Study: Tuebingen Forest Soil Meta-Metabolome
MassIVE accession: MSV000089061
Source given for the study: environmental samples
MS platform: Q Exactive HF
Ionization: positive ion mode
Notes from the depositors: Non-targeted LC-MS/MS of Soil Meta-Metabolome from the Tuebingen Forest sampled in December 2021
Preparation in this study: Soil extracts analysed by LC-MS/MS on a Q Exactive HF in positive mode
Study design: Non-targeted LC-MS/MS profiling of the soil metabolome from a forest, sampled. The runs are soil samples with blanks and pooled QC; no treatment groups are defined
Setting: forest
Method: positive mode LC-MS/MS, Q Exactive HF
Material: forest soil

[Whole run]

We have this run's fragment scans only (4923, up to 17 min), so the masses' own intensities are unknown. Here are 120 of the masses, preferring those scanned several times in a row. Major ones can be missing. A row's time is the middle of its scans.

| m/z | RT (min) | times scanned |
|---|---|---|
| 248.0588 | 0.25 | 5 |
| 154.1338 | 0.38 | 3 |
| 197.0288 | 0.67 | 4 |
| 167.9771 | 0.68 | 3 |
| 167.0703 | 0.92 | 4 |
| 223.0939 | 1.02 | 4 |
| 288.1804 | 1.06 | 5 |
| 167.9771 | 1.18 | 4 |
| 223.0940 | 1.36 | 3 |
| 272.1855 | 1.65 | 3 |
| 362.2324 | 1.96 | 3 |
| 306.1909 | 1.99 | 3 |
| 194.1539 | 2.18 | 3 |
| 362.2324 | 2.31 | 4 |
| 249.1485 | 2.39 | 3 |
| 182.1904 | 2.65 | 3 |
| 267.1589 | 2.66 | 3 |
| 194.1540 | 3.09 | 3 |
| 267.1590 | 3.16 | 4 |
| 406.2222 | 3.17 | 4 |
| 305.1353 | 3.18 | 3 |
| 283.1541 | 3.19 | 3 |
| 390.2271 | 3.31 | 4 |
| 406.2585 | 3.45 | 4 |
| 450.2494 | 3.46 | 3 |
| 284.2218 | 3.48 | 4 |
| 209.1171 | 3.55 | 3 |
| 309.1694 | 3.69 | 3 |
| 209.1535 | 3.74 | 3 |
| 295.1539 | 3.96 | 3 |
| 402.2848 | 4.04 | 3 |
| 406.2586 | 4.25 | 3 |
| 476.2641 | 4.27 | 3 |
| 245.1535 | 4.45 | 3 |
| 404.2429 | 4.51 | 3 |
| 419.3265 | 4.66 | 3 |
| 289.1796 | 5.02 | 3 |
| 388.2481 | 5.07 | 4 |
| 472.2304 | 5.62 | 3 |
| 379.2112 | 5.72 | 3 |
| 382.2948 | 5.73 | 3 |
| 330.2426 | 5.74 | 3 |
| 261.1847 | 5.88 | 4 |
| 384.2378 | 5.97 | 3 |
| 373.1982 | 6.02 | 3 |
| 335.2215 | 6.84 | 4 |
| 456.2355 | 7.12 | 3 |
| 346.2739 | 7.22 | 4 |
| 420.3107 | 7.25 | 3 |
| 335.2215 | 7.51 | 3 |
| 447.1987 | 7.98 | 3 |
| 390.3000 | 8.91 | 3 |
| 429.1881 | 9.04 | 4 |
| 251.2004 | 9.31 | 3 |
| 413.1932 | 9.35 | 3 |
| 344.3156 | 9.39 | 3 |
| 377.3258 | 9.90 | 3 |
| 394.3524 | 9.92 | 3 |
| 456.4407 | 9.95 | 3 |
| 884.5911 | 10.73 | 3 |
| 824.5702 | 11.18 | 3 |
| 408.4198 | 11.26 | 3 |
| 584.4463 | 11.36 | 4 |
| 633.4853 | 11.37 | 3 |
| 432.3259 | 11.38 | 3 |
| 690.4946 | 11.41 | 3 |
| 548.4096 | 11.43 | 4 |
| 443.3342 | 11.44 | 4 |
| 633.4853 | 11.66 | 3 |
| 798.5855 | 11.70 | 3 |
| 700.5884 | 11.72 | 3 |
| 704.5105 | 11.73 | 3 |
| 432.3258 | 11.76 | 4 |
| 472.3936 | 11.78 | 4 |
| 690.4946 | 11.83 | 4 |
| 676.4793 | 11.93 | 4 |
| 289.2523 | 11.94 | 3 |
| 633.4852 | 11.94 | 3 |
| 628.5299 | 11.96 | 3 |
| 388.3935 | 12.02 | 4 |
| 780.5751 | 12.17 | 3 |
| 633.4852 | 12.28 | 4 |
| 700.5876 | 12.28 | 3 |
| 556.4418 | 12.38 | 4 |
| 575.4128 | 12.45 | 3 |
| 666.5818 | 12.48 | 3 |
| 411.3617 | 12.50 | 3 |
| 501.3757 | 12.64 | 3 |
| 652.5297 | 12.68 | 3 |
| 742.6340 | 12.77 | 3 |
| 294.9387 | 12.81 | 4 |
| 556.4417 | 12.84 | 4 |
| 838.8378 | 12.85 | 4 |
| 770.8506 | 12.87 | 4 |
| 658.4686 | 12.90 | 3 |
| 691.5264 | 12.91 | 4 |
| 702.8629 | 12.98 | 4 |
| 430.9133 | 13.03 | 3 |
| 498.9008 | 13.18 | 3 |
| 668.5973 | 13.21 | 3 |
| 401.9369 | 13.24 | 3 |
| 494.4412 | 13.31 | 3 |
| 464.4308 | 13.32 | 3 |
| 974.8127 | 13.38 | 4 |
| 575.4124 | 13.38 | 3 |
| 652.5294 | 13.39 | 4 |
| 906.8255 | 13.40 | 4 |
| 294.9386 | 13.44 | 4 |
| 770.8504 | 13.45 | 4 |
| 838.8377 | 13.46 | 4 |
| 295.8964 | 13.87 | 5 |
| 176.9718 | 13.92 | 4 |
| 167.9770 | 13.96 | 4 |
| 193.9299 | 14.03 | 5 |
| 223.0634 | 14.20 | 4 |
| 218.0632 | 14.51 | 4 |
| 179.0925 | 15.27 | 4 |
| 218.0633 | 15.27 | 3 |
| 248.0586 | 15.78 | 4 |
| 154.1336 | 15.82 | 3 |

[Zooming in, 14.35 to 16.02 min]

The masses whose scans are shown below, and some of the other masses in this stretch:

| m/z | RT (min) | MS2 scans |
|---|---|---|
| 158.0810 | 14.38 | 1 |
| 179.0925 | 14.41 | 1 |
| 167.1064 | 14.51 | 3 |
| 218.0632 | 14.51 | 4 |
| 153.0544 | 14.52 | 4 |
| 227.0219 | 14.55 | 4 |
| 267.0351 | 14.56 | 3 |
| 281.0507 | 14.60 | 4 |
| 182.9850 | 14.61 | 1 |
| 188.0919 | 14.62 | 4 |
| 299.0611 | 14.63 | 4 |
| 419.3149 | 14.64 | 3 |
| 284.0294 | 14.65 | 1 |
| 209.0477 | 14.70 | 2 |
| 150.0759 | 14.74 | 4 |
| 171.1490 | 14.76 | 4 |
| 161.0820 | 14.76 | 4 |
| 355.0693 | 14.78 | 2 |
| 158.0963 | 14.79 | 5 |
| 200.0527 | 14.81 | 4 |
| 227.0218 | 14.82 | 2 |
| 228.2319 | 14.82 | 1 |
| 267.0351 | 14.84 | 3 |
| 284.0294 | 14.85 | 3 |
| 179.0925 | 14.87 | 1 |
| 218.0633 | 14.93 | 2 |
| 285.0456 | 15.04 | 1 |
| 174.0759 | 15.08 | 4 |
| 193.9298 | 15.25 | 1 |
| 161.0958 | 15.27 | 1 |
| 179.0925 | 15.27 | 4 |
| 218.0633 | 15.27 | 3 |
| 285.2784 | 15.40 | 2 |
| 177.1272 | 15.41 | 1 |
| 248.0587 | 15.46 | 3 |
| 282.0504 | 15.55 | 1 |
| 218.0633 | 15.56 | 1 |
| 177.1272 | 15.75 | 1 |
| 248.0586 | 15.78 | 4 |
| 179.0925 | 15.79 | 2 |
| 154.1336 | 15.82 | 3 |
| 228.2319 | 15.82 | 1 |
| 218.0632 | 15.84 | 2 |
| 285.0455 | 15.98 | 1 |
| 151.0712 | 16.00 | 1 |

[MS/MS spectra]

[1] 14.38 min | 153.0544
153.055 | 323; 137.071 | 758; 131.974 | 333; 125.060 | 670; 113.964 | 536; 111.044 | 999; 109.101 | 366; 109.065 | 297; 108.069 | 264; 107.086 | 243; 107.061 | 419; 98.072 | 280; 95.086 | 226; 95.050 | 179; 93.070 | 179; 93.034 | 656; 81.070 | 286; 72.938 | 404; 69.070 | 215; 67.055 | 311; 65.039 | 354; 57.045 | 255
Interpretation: The ion is C8H9O3+. (p = 0.99).
Fragment ions:
153.055 C8H9O3+ precursor
125.060 C7H9O2+ (loss of CO)
111.044 C6H7O2+ (loss of C2H2O)
109.065 C7H9O+ (loss of CO2)
95.050 C6H7O+ (loss of C2H2O2)
93.034 C6H5O+ (loss of C2H4O2)
81.070 C6H9+ (loss of C2O3)
69.070 C5H9+ (loss of C3O3)
67.055 C5H7+ (loss of C3H2O3)
65.039 C5H5+ (loss of C3H4O3)

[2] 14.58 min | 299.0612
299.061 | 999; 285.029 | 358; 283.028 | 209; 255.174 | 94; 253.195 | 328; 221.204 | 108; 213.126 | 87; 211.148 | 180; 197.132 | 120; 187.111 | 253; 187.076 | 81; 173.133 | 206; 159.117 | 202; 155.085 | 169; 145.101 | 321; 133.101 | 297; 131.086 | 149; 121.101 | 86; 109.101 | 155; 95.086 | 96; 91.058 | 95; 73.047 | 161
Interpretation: Small ions: 95.086 C7H11+.

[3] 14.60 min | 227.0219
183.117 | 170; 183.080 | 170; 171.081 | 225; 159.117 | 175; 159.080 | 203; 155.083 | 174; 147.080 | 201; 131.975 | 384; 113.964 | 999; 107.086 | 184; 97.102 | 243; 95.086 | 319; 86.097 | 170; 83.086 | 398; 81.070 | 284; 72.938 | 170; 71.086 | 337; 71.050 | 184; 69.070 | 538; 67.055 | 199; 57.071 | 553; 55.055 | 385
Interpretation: Small ions: 71.086 C5H11+.

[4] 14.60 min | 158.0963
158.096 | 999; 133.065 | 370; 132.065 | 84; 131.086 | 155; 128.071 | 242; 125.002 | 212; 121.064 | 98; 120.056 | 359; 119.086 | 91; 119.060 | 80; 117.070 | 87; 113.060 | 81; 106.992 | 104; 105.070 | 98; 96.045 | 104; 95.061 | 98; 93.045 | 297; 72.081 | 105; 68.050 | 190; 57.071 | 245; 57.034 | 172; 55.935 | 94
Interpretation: Small ions: 117.070 C9H9+, 105.070 C8H9+.

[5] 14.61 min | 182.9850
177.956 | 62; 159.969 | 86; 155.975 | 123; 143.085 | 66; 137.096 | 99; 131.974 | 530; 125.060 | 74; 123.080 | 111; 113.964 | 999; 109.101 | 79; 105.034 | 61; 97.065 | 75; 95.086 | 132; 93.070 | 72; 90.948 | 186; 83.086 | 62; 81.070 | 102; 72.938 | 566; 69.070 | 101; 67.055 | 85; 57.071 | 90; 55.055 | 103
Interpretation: Likely inorganic or metal-containing ion. A better scan would help confirm this. (p = 0.78)

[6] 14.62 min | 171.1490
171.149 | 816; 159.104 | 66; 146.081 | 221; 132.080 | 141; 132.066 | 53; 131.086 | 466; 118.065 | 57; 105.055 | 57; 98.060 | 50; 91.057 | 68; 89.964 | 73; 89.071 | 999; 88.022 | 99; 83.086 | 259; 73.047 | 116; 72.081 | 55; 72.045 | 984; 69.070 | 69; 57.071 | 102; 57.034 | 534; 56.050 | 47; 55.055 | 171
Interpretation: Likely formula C9H18N2O ([M+H]+, ion C9H19N2O+). (p = 0.75).
Fragment ions:
171.149 C9H19N2O+ precursor
98.060 C5H8NO+ (loss of C4H11N)
89.071 C3H9N2O+ (loss of C6H10)
83.086 C6H11+ (loss of C3H8N2O)
72.081 C4H10N+ (loss of C5H9NO)
72.045 C3H6NO+ (loss of C6H13N)
69.070 C5H9+ (loss of C4H10N2O)
57.071 C4H9+ (loss of C5H10N2O)
57.034 C3H5O+ (loss of C6H14N2)
56.050 C3H6N+ (loss of C6H13NO)
55.055 C4H7+ (loss of C5H12N2O)

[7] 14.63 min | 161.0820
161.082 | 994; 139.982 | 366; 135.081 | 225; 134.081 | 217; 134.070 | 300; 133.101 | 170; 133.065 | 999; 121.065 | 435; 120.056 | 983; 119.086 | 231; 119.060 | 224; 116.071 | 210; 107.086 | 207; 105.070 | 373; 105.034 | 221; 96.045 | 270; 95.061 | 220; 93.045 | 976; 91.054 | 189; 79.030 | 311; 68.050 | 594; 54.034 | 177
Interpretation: The ion is C8H9N4+. (p = 0.96).
Fragment ions:
161.082 C8H9N4+ precursor
121.065 C6H7N3+•
120.056 C6H6N3+ (loss of C2H3N)
119.060 C7H7N2+ (loss of CH2N2)
95.061 C5H7N2+ (loss of C3H2N2)
93.045 C5H5N2+ (loss of C3H4N2)
79.030 C4H3N2+ (loss of C4H6N2)
68.050 C4H6N+ (loss of C4H3N3)
54.034 C3H4N+ (loss of C5H5N3)

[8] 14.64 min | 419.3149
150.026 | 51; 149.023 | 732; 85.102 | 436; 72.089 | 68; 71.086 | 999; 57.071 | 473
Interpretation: Likely formula C26H42O4 ([M+H]+, ion C26H43O4+). (p = 0.99). Class: Benzene and substituted derivatives.
Fragment ions:
149.023 C8H5O3+
85.102 C6H13+
71.086 C5H11+
57.071 C4H9+

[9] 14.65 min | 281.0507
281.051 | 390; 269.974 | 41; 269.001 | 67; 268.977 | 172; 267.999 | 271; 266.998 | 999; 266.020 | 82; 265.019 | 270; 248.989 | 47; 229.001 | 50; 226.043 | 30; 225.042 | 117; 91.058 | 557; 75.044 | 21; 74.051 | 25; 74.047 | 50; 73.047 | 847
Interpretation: Likely siloxane background ion. (p = 0.95)

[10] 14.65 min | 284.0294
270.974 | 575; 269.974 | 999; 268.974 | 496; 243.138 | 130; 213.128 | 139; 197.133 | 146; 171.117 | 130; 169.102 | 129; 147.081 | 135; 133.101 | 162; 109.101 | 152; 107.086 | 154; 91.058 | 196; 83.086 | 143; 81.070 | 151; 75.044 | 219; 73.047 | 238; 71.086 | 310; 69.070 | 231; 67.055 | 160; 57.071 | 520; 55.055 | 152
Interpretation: Small ions: 83.086 C6H11+, 81.070 C6H9+, 75.044 C3H7O2+, 71.086 C5H11+, 69.070 C5H9+, 67.055 C5H7+.

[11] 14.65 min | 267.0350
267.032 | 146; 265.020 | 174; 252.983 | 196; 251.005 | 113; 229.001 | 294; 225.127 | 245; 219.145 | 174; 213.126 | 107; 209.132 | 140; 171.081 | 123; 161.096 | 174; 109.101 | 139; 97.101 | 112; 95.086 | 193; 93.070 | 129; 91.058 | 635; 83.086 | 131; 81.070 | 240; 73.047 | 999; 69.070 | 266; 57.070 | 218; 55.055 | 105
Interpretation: Unknown.

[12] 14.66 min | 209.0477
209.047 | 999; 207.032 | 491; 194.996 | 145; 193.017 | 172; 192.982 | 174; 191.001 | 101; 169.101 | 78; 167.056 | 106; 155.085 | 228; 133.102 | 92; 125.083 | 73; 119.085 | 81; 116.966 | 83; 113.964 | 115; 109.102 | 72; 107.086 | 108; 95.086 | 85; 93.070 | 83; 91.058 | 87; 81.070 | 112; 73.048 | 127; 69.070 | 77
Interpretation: Likely siloxane background ion. A better scan would help confirm this. (p = 0.93)

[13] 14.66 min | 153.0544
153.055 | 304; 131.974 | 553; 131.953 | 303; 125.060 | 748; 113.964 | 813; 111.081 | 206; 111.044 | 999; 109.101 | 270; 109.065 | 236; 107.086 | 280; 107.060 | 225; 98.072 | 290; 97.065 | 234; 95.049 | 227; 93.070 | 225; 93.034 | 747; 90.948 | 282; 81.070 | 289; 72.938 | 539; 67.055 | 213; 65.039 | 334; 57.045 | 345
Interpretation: Likely Vanillin, COc1cc(C=O)ccc1O or a close isomer (C8H8O3, [M+H]+). (p = 0.74).
Ranked candidates for C8H8O3 [M+H]+:
37% Vanillin, COc1cc(C=O)ccc1O
3% methyl 4-formylcyclopenta-1,3-diene-1-carboxylate, COC(=O)C1=CC=C(C=O)C1
60% not listed
Fragment ions:
153.055 C8H9O3+ precursor
125.060 C7H9O2+ (loss of CO)
111.044 C6H7O2+ (loss of C2H2O)
109.065 C7H9O+ (loss of CO2)
97.065 C6H9O+ (loss of C2O2)
95.049 C6H7O+ (loss of C2H2O2)
93.034 C6H5O+ (loss of C2H4O2)
81.070 C6H9+ (loss of C2O3)
67.055 C5H7+ (loss of C3H2O3)
65.039 C5H5+ (loss of C3H4O3)

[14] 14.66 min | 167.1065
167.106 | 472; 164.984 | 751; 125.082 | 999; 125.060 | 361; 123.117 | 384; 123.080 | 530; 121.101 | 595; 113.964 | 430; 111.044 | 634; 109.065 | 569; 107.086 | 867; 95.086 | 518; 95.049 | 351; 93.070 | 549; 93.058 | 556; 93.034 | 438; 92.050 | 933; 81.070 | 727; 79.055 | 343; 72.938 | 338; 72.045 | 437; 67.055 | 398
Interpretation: Precursor loses C3H6 to 125.060, C4H8 to 111.044, C2H4O2 to 107.086. Small ions: 125.060 C7H9O2+, 123.080 C8H11O+, 111.044 C6H7O2+, 109.065 C7H9O+, 107.086 C8H11+, 95.086 C7H11+, 95.049 C6H7O+, 93.070 C7H9+, 93.034 C6H5O+, 92.050 C6H6N+, 81.070 C6H9+, 79.055 C6H7+, 67.055 C5H7+.

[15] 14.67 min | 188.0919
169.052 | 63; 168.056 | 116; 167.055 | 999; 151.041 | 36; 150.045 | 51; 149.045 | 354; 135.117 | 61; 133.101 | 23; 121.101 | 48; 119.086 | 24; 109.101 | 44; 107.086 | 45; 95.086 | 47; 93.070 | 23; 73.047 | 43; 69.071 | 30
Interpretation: Likely siloxane background ion. (p = 0.95)

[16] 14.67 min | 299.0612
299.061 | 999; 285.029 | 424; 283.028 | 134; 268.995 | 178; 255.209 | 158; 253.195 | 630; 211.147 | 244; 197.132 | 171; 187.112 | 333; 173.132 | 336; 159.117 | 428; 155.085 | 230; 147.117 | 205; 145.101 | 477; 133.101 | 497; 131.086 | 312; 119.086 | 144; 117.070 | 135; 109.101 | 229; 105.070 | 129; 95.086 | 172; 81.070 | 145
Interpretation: Small ions: 95.086 C7H11+, 81.070 C6H9+.

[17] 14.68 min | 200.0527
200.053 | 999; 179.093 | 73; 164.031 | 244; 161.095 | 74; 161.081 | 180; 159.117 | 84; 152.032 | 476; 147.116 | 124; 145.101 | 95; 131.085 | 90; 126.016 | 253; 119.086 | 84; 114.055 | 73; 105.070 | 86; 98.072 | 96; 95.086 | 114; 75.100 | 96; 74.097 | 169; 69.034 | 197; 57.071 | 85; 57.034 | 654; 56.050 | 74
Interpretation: Precursor loses 2 H2O to 164.031. Small ions: 114.055 C5H8NO2+, 56.050 C3H6N+.

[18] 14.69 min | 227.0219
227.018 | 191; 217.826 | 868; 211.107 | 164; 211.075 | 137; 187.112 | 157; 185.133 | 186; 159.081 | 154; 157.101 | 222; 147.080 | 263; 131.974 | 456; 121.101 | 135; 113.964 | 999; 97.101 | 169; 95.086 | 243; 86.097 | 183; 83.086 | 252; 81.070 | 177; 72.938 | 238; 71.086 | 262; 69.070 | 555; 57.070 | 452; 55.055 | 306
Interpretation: Small ions: 71.086 C5H11+, 69.070 C5H9+, 57.070 C4H9+.

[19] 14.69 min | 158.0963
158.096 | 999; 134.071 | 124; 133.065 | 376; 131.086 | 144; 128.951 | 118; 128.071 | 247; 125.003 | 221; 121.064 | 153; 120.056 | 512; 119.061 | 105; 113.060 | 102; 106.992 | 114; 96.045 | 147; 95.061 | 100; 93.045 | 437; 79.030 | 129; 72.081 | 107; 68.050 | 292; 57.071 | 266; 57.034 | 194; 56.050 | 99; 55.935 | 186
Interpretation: No annotation.

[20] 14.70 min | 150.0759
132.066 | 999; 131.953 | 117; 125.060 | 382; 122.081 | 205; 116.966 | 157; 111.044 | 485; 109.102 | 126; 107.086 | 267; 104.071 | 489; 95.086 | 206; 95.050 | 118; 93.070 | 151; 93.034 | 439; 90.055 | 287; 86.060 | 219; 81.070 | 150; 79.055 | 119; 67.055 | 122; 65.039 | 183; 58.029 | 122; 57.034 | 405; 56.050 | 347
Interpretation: Likely formula C5H11NO4 ([M+H]+, ion C5H12NO4+).

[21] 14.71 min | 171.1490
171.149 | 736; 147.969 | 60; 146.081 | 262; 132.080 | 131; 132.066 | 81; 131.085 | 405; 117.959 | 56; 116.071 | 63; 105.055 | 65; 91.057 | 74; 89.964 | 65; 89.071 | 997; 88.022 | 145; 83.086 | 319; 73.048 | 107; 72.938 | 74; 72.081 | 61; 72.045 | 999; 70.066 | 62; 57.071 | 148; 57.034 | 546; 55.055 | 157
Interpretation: Likely formula C9H18N2O ([M+H]+, ion C9H19N2O+). (p = 0.75).
Fragment ions:
171.149 C9H19N2O+ precursor
89.071 C3H9N2O+ (loss of C6H10)
83.086 C6H11+ (loss of C3H8N2O)
72.081 C4H10N+ (loss of C5H9NO)
72.045 C3H6NO+ (loss of C6H13N)
70.066 C4H8N+ (loss of C5H11NO)
57.071 C4H9+ (loss of C5H10N2O)
57.034 C3H5O+ (loss of C6H14N2)
55.055 C4H7+ (loss of C5H12N2O)

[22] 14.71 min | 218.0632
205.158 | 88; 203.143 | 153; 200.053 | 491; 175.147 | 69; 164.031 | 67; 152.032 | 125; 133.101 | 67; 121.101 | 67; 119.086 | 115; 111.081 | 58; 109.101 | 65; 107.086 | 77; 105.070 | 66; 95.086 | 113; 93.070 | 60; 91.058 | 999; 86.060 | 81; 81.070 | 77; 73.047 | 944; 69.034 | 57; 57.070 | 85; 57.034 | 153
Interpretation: The ion is C6H13NNaO6+. Another ion of the same compound would help confirm this. Some main peaks are unassigned, so the spectrum may be mixed.

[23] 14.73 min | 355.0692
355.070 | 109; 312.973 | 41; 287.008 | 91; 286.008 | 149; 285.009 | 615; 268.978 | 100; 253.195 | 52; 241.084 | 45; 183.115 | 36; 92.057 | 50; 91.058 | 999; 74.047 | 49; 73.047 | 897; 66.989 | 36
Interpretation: Likely siloxane background ion. (p = 0.95)

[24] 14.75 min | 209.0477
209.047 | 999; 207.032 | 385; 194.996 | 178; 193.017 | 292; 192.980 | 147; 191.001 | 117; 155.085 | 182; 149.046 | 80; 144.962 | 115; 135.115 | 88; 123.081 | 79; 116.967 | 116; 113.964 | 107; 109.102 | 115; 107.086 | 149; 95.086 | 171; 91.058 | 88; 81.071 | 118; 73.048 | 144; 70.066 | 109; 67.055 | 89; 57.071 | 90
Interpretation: Likely siloxane background ion. A better scan would help confirm this. (p = 0.93)

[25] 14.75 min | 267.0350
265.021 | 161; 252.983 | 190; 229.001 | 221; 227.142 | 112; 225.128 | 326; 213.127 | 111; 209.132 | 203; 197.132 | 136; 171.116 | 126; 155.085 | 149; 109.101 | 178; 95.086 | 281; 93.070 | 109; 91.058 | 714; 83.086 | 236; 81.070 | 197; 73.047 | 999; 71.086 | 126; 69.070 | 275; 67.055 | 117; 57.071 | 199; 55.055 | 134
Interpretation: No confident match or formula.

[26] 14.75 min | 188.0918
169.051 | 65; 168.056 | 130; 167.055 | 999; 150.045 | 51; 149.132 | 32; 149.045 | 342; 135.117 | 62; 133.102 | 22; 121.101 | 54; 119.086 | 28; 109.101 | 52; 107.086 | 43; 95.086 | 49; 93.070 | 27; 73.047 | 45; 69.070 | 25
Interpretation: Likely siloxane background ion. (p = 0.95)

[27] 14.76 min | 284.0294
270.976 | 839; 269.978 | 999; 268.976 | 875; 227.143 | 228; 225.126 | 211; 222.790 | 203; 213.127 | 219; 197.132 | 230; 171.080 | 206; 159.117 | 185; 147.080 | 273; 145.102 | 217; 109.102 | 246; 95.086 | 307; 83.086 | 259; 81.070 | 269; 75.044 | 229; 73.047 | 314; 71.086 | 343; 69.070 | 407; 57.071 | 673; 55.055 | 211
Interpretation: Small ions: 83.086 C6H11+, 81.070 C6H9+, 75.044 C3H7O2+, 69.070 C5H9+.

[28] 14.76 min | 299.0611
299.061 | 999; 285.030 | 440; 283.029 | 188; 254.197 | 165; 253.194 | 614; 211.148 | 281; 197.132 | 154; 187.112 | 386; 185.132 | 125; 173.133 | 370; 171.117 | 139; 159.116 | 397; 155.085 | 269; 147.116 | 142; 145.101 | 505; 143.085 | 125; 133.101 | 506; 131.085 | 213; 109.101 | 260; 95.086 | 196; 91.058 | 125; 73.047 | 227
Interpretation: Small ions: 95.086 C7H11+.

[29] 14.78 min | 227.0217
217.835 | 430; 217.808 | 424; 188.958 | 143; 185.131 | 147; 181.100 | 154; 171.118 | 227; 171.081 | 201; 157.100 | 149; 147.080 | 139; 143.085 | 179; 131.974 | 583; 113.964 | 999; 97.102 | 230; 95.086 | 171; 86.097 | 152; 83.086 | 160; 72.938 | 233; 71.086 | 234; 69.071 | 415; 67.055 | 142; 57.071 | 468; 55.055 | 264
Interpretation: Small ions: 71.086 C5H11+.

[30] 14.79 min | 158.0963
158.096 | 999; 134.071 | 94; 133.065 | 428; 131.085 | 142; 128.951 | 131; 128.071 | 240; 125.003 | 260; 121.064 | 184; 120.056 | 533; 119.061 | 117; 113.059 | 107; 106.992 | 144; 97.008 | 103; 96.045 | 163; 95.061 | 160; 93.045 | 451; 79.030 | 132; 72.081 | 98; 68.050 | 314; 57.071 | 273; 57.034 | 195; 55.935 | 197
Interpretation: Unknown.

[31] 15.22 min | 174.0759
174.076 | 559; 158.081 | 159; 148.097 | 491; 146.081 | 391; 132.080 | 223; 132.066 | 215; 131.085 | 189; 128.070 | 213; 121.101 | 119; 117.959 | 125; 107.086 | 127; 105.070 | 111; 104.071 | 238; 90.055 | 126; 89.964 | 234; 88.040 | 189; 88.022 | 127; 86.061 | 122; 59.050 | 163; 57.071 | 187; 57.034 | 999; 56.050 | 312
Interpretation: The ion is C7H12NO4+. (p = 0.98).
Ranked candidates for C7H11NO4 [M+H]+:
19% 2-(2-oxobutanoylamino)propanoic acid, CCC(=O)C(=O)NC(C)C(=O)O
81% not listed
Fragment ions:
174.076 C7H12NO4+ precursor
146.081 C6H12NO3+ (loss of CO)
132.066 C5H10NO3+ (loss of C2H2O)
128.070 C6H10NO2+ (loss of CH2O2)
104.071 C4H10NO2+ (loss of C3H2O2)
90.055 C3H8NO2+ (loss of C4H4O2)
88.040 C3H6NO2+ (loss of C4H6O2)
86.061 C4H8NO+ (loss of C3H4O3)
59.050 C3H7O+ (loss of C4H5NO3)
57.071 C4H9+ (loss of C3H3NO4)
57.034 C3H5O+ (loss of C4H7NO3)
56.050 C3H6N+ (loss of C4H6O4)

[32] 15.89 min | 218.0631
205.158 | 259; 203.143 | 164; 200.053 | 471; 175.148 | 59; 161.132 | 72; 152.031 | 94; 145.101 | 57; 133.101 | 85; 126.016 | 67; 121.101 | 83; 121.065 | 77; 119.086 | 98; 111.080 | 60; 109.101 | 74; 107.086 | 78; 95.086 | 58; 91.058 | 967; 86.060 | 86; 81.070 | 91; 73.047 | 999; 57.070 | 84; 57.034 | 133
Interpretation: The ion is C6H13NNaO6+. Another ion of the same compound would help confirm this. Some main peaks are unassigned, so the spectrum may be mixed.

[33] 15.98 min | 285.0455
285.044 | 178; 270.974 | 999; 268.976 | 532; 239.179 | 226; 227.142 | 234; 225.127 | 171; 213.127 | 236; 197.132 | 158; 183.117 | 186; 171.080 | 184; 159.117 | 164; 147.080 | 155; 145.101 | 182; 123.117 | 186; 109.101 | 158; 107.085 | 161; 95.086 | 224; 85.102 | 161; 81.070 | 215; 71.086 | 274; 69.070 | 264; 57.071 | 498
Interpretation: Small ions: 81.070 C6H9+, 69.070 C5H9+.

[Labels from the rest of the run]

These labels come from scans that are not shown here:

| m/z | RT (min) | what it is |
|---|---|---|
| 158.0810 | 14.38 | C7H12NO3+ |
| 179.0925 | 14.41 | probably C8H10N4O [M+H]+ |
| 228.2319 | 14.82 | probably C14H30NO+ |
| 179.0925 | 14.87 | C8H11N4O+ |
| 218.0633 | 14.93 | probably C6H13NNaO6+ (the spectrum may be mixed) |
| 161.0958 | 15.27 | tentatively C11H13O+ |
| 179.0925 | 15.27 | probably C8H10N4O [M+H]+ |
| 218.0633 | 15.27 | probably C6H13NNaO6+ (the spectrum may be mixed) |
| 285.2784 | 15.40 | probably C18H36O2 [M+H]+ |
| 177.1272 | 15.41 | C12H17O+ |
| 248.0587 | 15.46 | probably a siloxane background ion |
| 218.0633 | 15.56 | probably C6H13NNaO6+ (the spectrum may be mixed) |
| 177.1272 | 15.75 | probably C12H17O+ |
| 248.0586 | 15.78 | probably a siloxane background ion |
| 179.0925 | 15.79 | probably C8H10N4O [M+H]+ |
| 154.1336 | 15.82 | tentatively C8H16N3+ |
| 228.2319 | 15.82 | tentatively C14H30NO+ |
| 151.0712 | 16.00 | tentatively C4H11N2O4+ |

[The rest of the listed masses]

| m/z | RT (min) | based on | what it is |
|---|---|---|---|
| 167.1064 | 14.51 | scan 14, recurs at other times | unlabelled (perhaps background, or a peak's tail) |
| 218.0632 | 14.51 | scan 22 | probably C6H13NNaO6+ (the spectrum may be mixed) |
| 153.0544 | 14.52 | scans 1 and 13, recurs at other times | likely Vanillin or an isomer, C8H8O3 [M+H]+ (perhaps background, or a peak's tail) |
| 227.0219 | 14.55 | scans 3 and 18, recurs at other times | unlabelled (perhaps background, or a peak's tail) |
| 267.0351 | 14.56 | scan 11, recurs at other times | unlabelled (perhaps background, or a peak's tail) |
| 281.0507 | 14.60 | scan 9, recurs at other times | probably a siloxane background ion (perhaps background, or a peak's tail) |
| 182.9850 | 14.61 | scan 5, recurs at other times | probably an inorganic or metal-containing ion (perhaps background, or a peak's tail) |
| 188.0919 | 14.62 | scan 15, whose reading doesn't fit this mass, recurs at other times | unlabelled (perhaps background, or a peak's tail) |
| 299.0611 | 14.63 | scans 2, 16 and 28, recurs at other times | unlabelled (perhaps background, or a peak's tail) |
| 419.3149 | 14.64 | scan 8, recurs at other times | probably C26H42O4 [M+H]+ (perhaps background, or a peak's tail) |
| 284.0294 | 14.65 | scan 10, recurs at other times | unlabelled (perhaps background, or a peak's tail) |
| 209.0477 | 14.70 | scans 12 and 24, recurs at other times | probably a siloxane background ion (perhaps background, or a peak's tail) |
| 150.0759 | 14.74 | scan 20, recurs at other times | probably C5H11NO4 [M+H]+ (perhaps background, or a peak's tail) |
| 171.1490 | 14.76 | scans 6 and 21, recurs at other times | probably C9H18N2O [M+H]+ (perhaps background, or a peak's tail) |
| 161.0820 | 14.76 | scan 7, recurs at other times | C8H9N4+ (perhaps background, or a peak's tail) |
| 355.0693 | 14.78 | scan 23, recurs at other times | probably a siloxane background ion (perhaps background, or a peak's tail) |
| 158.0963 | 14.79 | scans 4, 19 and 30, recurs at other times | unlabelled (perhaps background, or a peak's tail) |
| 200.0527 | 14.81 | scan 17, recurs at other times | unlabelled (perhaps background, or a peak's tail) |
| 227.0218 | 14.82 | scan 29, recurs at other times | unlabelled (perhaps background, or a peak's tail) |
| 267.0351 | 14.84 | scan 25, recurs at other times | unlabelled (perhaps background, or a peak's tail) |
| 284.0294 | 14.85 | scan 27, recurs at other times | unlabelled (perhaps background, or a peak's tail) |
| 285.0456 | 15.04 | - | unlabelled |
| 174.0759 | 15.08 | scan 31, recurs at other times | C7H12NO4+ (perhaps background, or a peak's tail) |
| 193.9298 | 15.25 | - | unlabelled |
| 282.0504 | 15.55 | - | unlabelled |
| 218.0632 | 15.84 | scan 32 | probably C6H13NNaO6+ (the spectrum may be mixed) |
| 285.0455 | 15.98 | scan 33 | unlabelled |